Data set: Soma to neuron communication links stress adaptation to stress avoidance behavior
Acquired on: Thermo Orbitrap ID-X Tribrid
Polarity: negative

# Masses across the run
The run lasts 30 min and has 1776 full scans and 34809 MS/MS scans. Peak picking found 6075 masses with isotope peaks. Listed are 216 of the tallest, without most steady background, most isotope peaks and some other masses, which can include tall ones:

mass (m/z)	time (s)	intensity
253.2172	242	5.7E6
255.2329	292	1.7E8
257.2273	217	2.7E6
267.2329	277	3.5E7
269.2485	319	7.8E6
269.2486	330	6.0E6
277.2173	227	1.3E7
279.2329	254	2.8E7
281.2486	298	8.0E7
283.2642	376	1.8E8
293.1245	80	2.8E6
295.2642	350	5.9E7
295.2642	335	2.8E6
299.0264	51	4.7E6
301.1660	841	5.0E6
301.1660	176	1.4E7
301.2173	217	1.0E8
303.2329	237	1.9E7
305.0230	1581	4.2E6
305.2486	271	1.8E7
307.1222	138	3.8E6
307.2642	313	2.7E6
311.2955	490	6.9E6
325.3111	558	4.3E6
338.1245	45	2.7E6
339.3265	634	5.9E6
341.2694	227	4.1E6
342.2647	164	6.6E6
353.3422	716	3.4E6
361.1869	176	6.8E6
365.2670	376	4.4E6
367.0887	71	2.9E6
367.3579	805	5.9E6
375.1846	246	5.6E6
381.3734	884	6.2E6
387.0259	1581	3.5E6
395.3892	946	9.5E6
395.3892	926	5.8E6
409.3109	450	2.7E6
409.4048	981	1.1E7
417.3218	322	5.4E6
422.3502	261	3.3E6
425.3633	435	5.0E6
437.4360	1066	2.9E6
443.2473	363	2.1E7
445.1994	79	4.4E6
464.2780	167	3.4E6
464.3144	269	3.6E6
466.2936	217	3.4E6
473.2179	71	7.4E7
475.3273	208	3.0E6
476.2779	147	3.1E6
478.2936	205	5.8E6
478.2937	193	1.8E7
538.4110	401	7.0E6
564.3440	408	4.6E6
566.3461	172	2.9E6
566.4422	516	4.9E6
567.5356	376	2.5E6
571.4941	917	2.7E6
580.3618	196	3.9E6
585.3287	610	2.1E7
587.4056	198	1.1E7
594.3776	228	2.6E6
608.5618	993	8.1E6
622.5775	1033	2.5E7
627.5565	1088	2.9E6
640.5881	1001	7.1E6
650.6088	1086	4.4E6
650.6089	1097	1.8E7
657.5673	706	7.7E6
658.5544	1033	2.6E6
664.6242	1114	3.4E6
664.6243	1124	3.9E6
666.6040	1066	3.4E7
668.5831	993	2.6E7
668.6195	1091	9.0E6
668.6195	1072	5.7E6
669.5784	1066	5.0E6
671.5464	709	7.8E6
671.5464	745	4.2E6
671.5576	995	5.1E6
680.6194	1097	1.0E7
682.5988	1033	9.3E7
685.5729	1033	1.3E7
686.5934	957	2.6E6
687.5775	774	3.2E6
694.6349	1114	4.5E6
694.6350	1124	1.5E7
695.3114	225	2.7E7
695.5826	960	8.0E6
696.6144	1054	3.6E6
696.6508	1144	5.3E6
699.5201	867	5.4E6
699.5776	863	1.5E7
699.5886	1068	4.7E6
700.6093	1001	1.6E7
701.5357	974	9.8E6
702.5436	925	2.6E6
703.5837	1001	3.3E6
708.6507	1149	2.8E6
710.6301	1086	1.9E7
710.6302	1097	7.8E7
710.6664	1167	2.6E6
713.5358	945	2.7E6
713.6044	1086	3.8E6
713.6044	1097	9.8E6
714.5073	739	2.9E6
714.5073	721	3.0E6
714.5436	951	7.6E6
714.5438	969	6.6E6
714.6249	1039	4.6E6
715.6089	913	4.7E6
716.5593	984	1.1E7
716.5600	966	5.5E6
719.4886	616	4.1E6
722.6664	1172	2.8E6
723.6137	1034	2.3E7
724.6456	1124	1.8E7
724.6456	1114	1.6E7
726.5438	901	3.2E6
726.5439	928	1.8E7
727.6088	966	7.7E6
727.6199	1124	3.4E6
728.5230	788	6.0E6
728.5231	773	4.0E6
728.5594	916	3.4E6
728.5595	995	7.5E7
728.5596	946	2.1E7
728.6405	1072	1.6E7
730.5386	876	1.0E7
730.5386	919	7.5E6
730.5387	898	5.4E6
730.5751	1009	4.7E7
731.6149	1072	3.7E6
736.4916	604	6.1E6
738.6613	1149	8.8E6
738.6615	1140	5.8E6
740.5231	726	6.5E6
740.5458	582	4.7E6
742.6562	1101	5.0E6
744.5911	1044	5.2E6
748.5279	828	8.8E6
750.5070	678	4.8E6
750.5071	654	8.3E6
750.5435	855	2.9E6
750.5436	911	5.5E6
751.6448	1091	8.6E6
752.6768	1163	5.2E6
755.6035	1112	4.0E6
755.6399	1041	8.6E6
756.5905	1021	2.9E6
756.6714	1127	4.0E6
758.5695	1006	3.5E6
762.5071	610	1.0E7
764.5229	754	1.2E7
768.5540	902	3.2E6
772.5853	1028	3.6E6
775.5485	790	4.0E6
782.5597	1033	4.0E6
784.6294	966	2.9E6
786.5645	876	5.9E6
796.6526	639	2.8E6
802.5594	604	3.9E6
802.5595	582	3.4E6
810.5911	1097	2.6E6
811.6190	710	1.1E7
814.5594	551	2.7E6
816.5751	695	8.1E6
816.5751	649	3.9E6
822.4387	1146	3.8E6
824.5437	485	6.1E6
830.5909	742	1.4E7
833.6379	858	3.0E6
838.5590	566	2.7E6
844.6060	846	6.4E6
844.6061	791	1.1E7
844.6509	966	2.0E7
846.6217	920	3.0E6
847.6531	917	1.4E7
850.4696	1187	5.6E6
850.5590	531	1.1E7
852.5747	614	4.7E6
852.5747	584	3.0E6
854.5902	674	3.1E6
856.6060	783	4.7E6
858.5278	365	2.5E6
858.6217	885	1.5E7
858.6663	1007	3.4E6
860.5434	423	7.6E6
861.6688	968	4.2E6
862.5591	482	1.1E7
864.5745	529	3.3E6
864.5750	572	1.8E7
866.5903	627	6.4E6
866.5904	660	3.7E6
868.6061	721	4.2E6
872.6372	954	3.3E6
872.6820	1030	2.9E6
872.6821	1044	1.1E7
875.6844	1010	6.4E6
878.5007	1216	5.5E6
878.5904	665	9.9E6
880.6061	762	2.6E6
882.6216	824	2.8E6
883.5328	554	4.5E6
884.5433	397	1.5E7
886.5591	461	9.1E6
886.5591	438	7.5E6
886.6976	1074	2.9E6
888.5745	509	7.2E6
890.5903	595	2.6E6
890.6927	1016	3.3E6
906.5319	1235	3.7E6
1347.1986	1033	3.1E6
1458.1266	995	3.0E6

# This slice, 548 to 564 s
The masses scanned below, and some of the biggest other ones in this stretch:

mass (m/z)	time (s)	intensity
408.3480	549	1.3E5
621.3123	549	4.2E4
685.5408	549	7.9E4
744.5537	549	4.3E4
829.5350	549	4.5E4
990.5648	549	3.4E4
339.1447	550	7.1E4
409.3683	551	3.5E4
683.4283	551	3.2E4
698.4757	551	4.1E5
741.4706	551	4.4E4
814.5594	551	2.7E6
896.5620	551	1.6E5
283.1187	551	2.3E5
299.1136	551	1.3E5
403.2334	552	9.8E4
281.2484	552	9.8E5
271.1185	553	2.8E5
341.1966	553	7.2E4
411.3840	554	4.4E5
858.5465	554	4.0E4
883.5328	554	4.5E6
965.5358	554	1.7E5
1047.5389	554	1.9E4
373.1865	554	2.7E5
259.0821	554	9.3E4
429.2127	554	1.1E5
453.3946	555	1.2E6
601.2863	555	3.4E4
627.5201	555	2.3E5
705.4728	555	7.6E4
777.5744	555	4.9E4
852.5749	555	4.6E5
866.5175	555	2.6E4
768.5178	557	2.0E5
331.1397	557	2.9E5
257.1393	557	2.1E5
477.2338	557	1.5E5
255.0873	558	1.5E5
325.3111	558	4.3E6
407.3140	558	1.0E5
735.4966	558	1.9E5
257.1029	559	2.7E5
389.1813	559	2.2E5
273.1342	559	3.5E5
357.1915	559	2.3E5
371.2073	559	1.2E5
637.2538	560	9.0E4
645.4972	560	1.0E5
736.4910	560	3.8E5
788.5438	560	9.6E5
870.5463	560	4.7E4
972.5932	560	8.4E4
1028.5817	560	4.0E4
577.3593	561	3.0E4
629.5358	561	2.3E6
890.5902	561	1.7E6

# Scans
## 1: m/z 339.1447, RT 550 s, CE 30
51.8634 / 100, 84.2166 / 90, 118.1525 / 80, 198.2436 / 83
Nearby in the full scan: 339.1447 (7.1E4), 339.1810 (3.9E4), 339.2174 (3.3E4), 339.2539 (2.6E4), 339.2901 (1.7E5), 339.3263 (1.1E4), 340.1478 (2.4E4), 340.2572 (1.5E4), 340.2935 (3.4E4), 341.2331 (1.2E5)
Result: Ion formula probably C17H23O7-. Another ion of the same compound would help confirm this. The spectrum may be mixed.

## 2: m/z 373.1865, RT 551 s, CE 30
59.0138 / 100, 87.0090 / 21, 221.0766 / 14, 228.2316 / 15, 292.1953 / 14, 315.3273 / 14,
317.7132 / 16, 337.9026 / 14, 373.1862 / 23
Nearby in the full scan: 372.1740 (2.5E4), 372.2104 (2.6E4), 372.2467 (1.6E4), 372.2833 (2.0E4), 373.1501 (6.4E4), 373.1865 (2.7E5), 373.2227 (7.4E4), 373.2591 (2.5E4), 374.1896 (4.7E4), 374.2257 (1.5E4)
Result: Ion formula probably C18H29O8-.
Assigned peaks: 59.0138 = C2H3O2-; 87.0090 = C3H3O3-; 373.1862 = C18H29O8- (precursor)

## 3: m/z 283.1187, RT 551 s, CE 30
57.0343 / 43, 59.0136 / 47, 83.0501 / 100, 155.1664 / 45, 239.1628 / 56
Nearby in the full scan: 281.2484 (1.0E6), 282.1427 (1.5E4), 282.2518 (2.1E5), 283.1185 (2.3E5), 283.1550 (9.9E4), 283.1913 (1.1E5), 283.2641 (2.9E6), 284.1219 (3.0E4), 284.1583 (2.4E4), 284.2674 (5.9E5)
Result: Ion formula probably C14H19O6-. This scan alone may not settle the call. The spectrum may be mixed.
Candidates for C14H20O6 [M-H]-, with the chance of each: Citrinoviric acid, CC=CCCC(=O)CCC1(C)OC(C)(C(=O)O)OC1=O, p=19%; not listed, p=81%
Assigned peaks: 57.0343 = C3H5O-; 59.0136 = C2H3O2-; 83.0501 = C5H7O-

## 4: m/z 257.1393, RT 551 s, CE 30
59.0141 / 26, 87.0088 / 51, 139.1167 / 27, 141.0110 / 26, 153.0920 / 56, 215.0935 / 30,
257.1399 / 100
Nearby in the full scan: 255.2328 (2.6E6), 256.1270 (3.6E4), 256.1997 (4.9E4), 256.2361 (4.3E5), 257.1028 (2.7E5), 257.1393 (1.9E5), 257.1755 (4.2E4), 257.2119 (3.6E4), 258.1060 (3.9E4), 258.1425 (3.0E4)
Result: The ion is C13H21O5-. This scan alone may not settle the call. The spectrum may be mixed.
Assigned peaks: 59.0141 = C2H3O2-; 87.0088 = C3H3O3-; 153.0920 = C9H13O2-; 215.0935 = C10H15O5- (loss of C3H6); 257.1399 = C13H21O5- (precursor)

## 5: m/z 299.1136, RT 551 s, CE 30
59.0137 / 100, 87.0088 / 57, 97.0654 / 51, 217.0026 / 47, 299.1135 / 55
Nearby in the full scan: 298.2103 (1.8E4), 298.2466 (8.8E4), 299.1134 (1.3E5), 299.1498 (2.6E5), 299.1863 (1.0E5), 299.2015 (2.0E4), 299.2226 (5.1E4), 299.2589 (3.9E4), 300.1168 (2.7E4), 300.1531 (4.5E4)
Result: Ion formula probably C14H19O7-. This scan alone may not settle the call. The spectrum may be mixed.
Assigned peaks: 59.0137 = C2H3O2-; 87.0088 = C3H3O3-; 97.0654 = C6H9O-; 299.1135 = C14H19O7- (precursor)

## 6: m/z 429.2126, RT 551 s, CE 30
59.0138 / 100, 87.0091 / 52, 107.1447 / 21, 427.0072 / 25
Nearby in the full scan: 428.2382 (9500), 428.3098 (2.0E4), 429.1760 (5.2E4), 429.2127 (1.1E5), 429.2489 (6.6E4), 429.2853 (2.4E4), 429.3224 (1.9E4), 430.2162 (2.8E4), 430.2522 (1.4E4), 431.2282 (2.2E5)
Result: Ion formula probably C21H33O9-. The spectrum may be mixed.
Assigned peaks: 59.0138 = C2H3O2-; 87.0091 = C3H3O3-

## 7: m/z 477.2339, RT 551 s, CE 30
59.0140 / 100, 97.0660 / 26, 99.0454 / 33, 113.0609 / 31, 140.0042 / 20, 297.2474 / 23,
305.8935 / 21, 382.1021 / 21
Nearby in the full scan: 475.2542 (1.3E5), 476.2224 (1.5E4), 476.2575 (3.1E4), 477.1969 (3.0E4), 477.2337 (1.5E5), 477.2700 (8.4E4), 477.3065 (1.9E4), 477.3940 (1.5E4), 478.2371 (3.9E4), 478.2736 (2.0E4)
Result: Ion formula probably C22H37O11-.
Assigned peaks: 59.0140 = C2H3O2-; 97.0660 = C6H9O-; 99.0454 = C5H7O2-; 113.0609 = C6H9O2-

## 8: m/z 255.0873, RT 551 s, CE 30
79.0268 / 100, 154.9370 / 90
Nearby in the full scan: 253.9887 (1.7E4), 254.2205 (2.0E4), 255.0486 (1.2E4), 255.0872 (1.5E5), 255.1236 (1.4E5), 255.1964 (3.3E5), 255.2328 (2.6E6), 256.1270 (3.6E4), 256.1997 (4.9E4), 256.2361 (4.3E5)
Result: Ion formula probably C12H15O6-. This scan alone may not settle the call. The spectrum may be mixed.

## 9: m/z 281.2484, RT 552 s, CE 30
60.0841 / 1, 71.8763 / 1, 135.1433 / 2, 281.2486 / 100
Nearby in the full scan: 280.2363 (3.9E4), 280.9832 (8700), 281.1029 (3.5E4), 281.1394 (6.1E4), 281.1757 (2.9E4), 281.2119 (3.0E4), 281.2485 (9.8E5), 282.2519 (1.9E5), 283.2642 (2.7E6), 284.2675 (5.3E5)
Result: Ion formula probably C18H33O2-. May be an in-source fragment.

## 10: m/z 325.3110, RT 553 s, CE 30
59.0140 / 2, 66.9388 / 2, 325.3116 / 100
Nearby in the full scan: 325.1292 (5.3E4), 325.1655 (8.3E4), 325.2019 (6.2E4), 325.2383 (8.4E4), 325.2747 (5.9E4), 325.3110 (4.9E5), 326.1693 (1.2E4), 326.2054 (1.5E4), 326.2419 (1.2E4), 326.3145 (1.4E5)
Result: Ion formula probably C21H41O2-. This scan alone may not settle the call.
Assigned peaks: 59.0140 = C2H3O2-; 325.3116 = C21H41O2- (precursor)

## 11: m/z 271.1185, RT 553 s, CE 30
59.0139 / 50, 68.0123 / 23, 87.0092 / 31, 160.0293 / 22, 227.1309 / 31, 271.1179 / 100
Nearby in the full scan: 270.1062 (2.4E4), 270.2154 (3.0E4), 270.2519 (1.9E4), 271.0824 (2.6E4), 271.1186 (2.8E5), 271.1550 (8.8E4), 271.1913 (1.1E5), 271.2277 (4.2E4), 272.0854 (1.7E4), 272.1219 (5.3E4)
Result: The ion is C13H19O6-. This scan alone may not settle the call.
Assigned peaks: 59.0139 = C2H3O2-; 87.0092 = C3H3O3-; 271.1179 = C13H19O6- (precursor)

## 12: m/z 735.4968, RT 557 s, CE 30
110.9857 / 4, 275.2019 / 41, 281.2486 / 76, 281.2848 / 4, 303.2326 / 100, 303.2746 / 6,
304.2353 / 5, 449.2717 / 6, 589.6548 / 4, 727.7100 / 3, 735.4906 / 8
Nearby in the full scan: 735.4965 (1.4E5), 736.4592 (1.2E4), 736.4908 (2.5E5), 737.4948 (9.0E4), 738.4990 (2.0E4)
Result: Likely formula C42H73O8P ([M-H]-, ion C42H72O8P-). Class: Glycerophospholipids.
Candidates for C42H73O8P [M-H]-, with the chance of each: CCC=CCC=CCC=CCC=CCCCCCCC(=O)OC(COC(=O)CCCCCCCC=CCCCCCCCC)COP(=O)(O)OC, p=47%; CCC=CCC=CCC=CCC=CCCCCC(=O)OC(COC(=O)CCCCCCCCCC=CCCCCCCCC)COP(=O)(O)OC, p=3%; not listed, p=50%
Assigned peaks: 275.2019 = C18H27O2-; 281.2486 = C18H33O2-; 281.2848 = C19H37O-; 303.2326 = C20H31O2-; 735.4906 = C42H72O8P- (precursor)

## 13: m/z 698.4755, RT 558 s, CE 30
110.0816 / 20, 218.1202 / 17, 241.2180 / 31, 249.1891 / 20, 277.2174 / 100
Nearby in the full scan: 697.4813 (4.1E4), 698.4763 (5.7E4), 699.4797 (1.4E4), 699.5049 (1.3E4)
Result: Ion formula probably C38H69NO8P-.
Assigned peaks: 241.2180 = C15H29O2-; 277.2174 = C18H29O2-

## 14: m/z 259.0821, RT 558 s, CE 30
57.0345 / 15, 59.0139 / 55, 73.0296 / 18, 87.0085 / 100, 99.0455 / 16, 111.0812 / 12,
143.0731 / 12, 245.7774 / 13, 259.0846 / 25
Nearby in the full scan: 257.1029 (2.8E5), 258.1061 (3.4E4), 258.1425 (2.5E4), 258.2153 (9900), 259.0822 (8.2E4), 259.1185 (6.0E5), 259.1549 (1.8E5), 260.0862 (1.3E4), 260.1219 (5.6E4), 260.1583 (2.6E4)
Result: The ion is C11H15O7-.
Assigned peaks: 57.0345 = C3H5O-; 59.0139 = C2H3O2-; 73.0296 = C3H5O2-; 87.0085 = C3H3O3-; 99.0455 = C5H7O2-; 111.0812 = C7H11O-; 259.0846 = C11H15O7- (precursor)

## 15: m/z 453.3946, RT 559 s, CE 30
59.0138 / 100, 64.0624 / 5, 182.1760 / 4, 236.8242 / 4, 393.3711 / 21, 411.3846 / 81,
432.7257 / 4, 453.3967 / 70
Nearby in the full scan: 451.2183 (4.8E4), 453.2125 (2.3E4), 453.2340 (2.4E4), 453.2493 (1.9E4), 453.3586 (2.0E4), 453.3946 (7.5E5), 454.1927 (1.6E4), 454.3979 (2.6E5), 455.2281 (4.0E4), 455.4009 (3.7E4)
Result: The ion is C28H53O4-. Class: Fatty Acyls.
Assigned peaks: 59.0138 = C2H3O2-; 411.3846 = C26H51O3- (loss of C2H2O); 453.3967 = C28H53O4- (precursor)

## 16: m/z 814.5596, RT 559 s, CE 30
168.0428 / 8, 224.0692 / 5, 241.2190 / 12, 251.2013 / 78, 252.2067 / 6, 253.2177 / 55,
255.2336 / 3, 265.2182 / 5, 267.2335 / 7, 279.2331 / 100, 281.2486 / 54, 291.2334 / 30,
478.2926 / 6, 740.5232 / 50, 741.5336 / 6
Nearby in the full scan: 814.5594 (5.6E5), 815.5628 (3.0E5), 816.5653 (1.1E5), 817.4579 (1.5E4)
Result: [M+CH3COO]- of PC 34:3, C42H78NO8P (rule-based lipid annotation). Sum composition; the individual chains are not resolved.
Assigned peaks: 168.0428 = C4H11NO4P-; 224.0692 = C7H15NO5P-; 251.2013 = C16H27O2-; 253.2177 = C16H29O2-; 265.2182 = C17H29O2-; 267.2335 = C17H31O2-; 279.2331 = C18H31O2-; 281.2486 = C18H33O2-; 291.2334 = C19H31O2-; 478.2926 = C23H45NO7P-; 740.5232 = C41H75NO8P- (loss of C3H6O2)

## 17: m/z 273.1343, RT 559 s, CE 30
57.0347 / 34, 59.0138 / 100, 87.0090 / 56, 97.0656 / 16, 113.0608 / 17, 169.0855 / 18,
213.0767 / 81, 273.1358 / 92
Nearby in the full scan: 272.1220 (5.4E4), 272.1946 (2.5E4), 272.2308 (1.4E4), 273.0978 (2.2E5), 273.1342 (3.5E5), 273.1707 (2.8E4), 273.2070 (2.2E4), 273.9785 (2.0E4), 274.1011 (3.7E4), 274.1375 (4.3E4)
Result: The ion is C13H21O6-.
Assigned peaks: 57.0347 = C3H5O-; 59.0138 = C2H3O2-; 87.0090 = C3H3O3-; 97.0656 = C6H9O-; 113.0608 = C6H9O2-; 213.0767 = C10H13O5- (loss of C3H8O); 273.1358 = C13H21O6- (precursor)

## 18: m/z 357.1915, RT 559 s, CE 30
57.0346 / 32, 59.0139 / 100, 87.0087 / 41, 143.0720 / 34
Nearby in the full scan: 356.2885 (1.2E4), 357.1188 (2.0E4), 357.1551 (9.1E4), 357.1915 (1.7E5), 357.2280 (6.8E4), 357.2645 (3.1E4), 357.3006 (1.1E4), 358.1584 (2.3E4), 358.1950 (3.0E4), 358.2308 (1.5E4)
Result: The ion is C18H29O7-.
Assigned peaks: 57.0346 = C3H5O-; 59.0139 = C2H3O2-; 87.0087 = C3H3O3-; 143.0720 = C7H11O3-

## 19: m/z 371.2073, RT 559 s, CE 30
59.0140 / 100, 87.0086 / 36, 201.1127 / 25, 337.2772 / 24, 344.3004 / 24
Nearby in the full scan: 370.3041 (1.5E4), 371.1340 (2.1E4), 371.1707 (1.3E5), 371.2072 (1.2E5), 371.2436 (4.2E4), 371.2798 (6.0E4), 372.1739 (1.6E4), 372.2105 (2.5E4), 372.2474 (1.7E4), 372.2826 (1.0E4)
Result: The ion is C19H31O7-.
Assigned peaks: 59.0140 = C2H3O2-; 87.0086 = C3H3O3-; 201.1127 = C10H17O4-

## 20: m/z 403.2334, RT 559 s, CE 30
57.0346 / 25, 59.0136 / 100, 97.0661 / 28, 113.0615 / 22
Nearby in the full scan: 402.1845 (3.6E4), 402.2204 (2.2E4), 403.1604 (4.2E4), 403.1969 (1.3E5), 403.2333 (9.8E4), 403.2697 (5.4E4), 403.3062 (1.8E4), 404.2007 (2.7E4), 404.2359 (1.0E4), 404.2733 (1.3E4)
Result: The ion is C20H35O8-.
Assigned peaks: 57.0346 = C3H5O-; 59.0136 = C2H3O2-; 97.0661 = C6H9O-; 113.0615 = C6H9O2-

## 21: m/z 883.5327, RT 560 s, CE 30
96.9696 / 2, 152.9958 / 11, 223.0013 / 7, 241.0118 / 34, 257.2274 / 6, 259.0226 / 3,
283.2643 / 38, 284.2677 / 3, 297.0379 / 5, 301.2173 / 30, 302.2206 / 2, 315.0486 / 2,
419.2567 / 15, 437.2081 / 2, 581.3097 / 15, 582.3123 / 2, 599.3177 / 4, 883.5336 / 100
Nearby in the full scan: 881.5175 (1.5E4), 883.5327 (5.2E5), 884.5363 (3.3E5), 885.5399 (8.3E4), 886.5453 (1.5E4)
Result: Fragments are those of a phosphatidylinositol. Mass fits PI 18:0_20:5, C47H81O13P, as [M-H]-. Chain lengths come from the fragments; sn-positions and double-bond positions are open.
Assigned peaks: 96.9696 = H2O4P-; 152.9958 = C3H6O5P-; 223.0013 = C6H8O7P-; 241.0118 = C6H10O8P-; 257.2274 = C19H29-; 259.0226 = C6H12O9P-; 283.2643 = C18H35O2-; 297.0379 = C9H14O9P-; 301.2173 = C20H29O2-; 315.0486 = C9H16O10P-; 419.2567 = C21H40O6P-; 581.3097 = C27H50O11P-; 883.5336 = C47H80O13P- (precursor)

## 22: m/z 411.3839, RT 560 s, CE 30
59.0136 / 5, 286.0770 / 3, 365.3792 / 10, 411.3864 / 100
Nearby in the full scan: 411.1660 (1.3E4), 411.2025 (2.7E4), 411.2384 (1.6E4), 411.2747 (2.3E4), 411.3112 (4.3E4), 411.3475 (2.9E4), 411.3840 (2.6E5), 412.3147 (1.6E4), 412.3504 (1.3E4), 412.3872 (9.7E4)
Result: Comes out with scan 15, which has this ion among its fragments, so it may be a piece broken off in the ion source. Going by this scan only: The ion is C26H51O3-.
Assigned peaks: 59.0136 = C2H3O2-; 365.3792 = C25H49O- (loss of CH2O2); 411.3864 = C26H51O3- (precursor)

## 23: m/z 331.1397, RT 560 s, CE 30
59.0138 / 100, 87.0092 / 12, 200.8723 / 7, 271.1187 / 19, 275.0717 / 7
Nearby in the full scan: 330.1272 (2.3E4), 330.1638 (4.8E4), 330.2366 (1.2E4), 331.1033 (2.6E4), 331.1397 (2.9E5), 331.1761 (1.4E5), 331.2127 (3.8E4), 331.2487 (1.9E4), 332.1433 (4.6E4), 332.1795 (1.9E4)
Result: The ion is C15H23O8-.
Assigned peaks: 59.0138 = C2H3O2-; 87.0092 = C3H3O3-; 271.1187 = C13H19O6- (loss of C2H4O2)

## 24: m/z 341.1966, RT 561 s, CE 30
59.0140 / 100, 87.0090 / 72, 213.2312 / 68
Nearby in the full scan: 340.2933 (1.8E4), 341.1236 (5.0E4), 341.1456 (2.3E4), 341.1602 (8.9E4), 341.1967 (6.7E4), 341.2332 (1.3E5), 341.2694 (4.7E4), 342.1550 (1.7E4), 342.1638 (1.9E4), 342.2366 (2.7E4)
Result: The ion is C18H29O6-.
Assigned peaks: 59.0140 = C2H3O2-; 87.0090 = C3H3O3-

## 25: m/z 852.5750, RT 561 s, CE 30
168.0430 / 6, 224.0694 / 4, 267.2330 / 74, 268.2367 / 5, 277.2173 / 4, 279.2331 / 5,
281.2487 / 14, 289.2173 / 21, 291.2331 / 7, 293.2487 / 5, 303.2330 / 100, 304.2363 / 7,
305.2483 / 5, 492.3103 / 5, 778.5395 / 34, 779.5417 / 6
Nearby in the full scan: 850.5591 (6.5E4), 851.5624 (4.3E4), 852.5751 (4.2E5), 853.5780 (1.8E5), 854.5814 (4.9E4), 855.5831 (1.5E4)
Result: Lipid: PC 17:1_20:4 (C45H80NO8P, [M+CH3COO]-).
Assigned peaks: 168.0430 = C4H11NO4P-; 267.2330 = C17H31O2-; 279.2331 = C18H31O2-; 281.2487 = C18H33O2-; 289.2173 = C19H29O2-; 291.2331 = C19H31O2-; 293.2487 = C19H33O2-; 303.2330 = C20H31O2-; 305.2483 = C20H33O2-; 492.3103 = C24H47NO7P-; 778.5395 = C44H77NO8P- (loss of C3H6O2)

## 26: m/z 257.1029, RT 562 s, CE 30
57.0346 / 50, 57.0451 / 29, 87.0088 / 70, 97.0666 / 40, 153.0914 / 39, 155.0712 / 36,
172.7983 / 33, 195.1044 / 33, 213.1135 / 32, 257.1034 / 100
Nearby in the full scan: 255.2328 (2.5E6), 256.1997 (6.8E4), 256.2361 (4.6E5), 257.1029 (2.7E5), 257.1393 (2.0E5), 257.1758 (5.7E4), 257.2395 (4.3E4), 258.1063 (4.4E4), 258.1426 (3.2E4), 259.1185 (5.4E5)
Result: The ion is C12H17O6-.
Assigned peaks: 57.0346 = C3H5O-; 87.0088 = C3H3O3-; 97.0666 = C6H9O-; 153.0914 = C9H13O2-; 155.0712 = C8H11O3-; 213.1135 = C11H17O4- (loss of CO2); 257.1034 = C12H17O6- (precursor)

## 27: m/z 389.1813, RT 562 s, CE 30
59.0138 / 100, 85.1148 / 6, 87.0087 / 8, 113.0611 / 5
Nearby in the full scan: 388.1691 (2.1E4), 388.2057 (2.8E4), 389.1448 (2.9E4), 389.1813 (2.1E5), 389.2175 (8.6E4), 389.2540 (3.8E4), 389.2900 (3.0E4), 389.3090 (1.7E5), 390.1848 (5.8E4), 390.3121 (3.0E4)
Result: The ion is C18H29O9-.
Assigned peaks: 59.0138 = C2H3O2-; 87.0087 = C3H3O3-; 113.0611 = C6H9O2-

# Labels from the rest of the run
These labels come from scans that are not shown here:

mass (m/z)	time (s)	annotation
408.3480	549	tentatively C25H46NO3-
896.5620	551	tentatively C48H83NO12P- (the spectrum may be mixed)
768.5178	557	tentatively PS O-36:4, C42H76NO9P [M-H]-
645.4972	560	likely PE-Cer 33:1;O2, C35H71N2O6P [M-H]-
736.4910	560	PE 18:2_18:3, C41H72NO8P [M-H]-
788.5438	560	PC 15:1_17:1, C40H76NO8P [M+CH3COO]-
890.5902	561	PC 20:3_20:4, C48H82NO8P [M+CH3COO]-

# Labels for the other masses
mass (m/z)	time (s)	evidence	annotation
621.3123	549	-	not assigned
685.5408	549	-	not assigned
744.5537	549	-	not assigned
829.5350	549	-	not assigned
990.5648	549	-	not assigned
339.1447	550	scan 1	tentatively C17H23O7- (the spectrum may be mixed)
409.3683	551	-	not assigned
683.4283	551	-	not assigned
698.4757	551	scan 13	tentatively C38H69NO8P-
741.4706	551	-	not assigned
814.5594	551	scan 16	PC 34:3, C42H78NO8P [M+CH3COO]-
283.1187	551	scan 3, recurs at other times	tentatively C14H19O6- (the spectrum may be mixed) (perhaps background, or a peak's tail)
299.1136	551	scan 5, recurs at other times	tentatively C14H19O7- (the spectrum may be mixed) (perhaps background, or a peak's tail)
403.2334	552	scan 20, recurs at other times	C20H35O8- (perhaps background, or a peak's tail)
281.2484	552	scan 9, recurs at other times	tentatively C18H33O2- (perhaps background, or a peak's tail)
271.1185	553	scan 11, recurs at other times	probably C13H19O6- (perhaps background, or a peak's tail)
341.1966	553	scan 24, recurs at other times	C18H29O6- (perhaps background, or a peak's tail)
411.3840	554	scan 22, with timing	C26H51O3-, probably an in-source fragment of the molecule that gives 453.3946 (C28H53O4-)
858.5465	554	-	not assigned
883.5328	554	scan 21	PI 18:0_20:5, C47H81O13P [M-H]-
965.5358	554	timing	probably [M-H+CH3COONa]- of the molecule that gives 883.5328 (PI 18:0_20:5)
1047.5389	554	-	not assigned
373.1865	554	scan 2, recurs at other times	tentatively C18H29O8- (perhaps background, or a peak's tail)
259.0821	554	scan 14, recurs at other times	C11H15O7- (perhaps background, or a peak's tail)
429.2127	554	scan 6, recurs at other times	tentatively C21H33O9- (the spectrum may be mixed) (perhaps background, or a peak's tail)
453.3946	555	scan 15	C28H53O4-
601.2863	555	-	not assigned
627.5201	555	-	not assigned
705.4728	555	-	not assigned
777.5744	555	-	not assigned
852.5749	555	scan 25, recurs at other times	PC 17:1_20:4, C45H80NO8P [M+CH3COO]- (perhaps background, or a peak's tail)
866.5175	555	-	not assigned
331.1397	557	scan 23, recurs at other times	C15H23O8- (perhaps background, or a peak's tail)
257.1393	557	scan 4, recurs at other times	probably C13H21O5- (the spectrum may be mixed) (perhaps background, or a peak's tail)
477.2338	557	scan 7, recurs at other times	tentatively C22H37O11- (perhaps background, or a peak's tail)
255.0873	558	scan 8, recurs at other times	tentatively C12H15O6- (the spectrum may be mixed) (perhaps background, or a peak's tail)
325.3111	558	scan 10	tentatively C21H41O2-
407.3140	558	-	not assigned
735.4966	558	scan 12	probably C42H73O8P [M-H]-
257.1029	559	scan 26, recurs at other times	C12H17O6- (perhaps background, or a peak's tail)
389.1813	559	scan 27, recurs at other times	C18H29O9- (perhaps background, or a peak's tail)
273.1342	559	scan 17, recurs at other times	C13H21O6- (perhaps background, or a peak's tail)
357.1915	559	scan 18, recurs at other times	C18H29O7- (perhaps background, or a peak's tail)
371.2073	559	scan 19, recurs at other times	C19H31O7- (perhaps background, or a peak's tail)
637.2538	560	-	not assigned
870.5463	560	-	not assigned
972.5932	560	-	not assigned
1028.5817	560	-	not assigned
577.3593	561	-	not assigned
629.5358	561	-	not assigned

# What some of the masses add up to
- At 554 s, 2 masses probably come from one molecule, PI 18:0_20:5 (C47H81O13P): 883.5328 [M-H]- and 965.5358 [M-H+CH3COONa]-.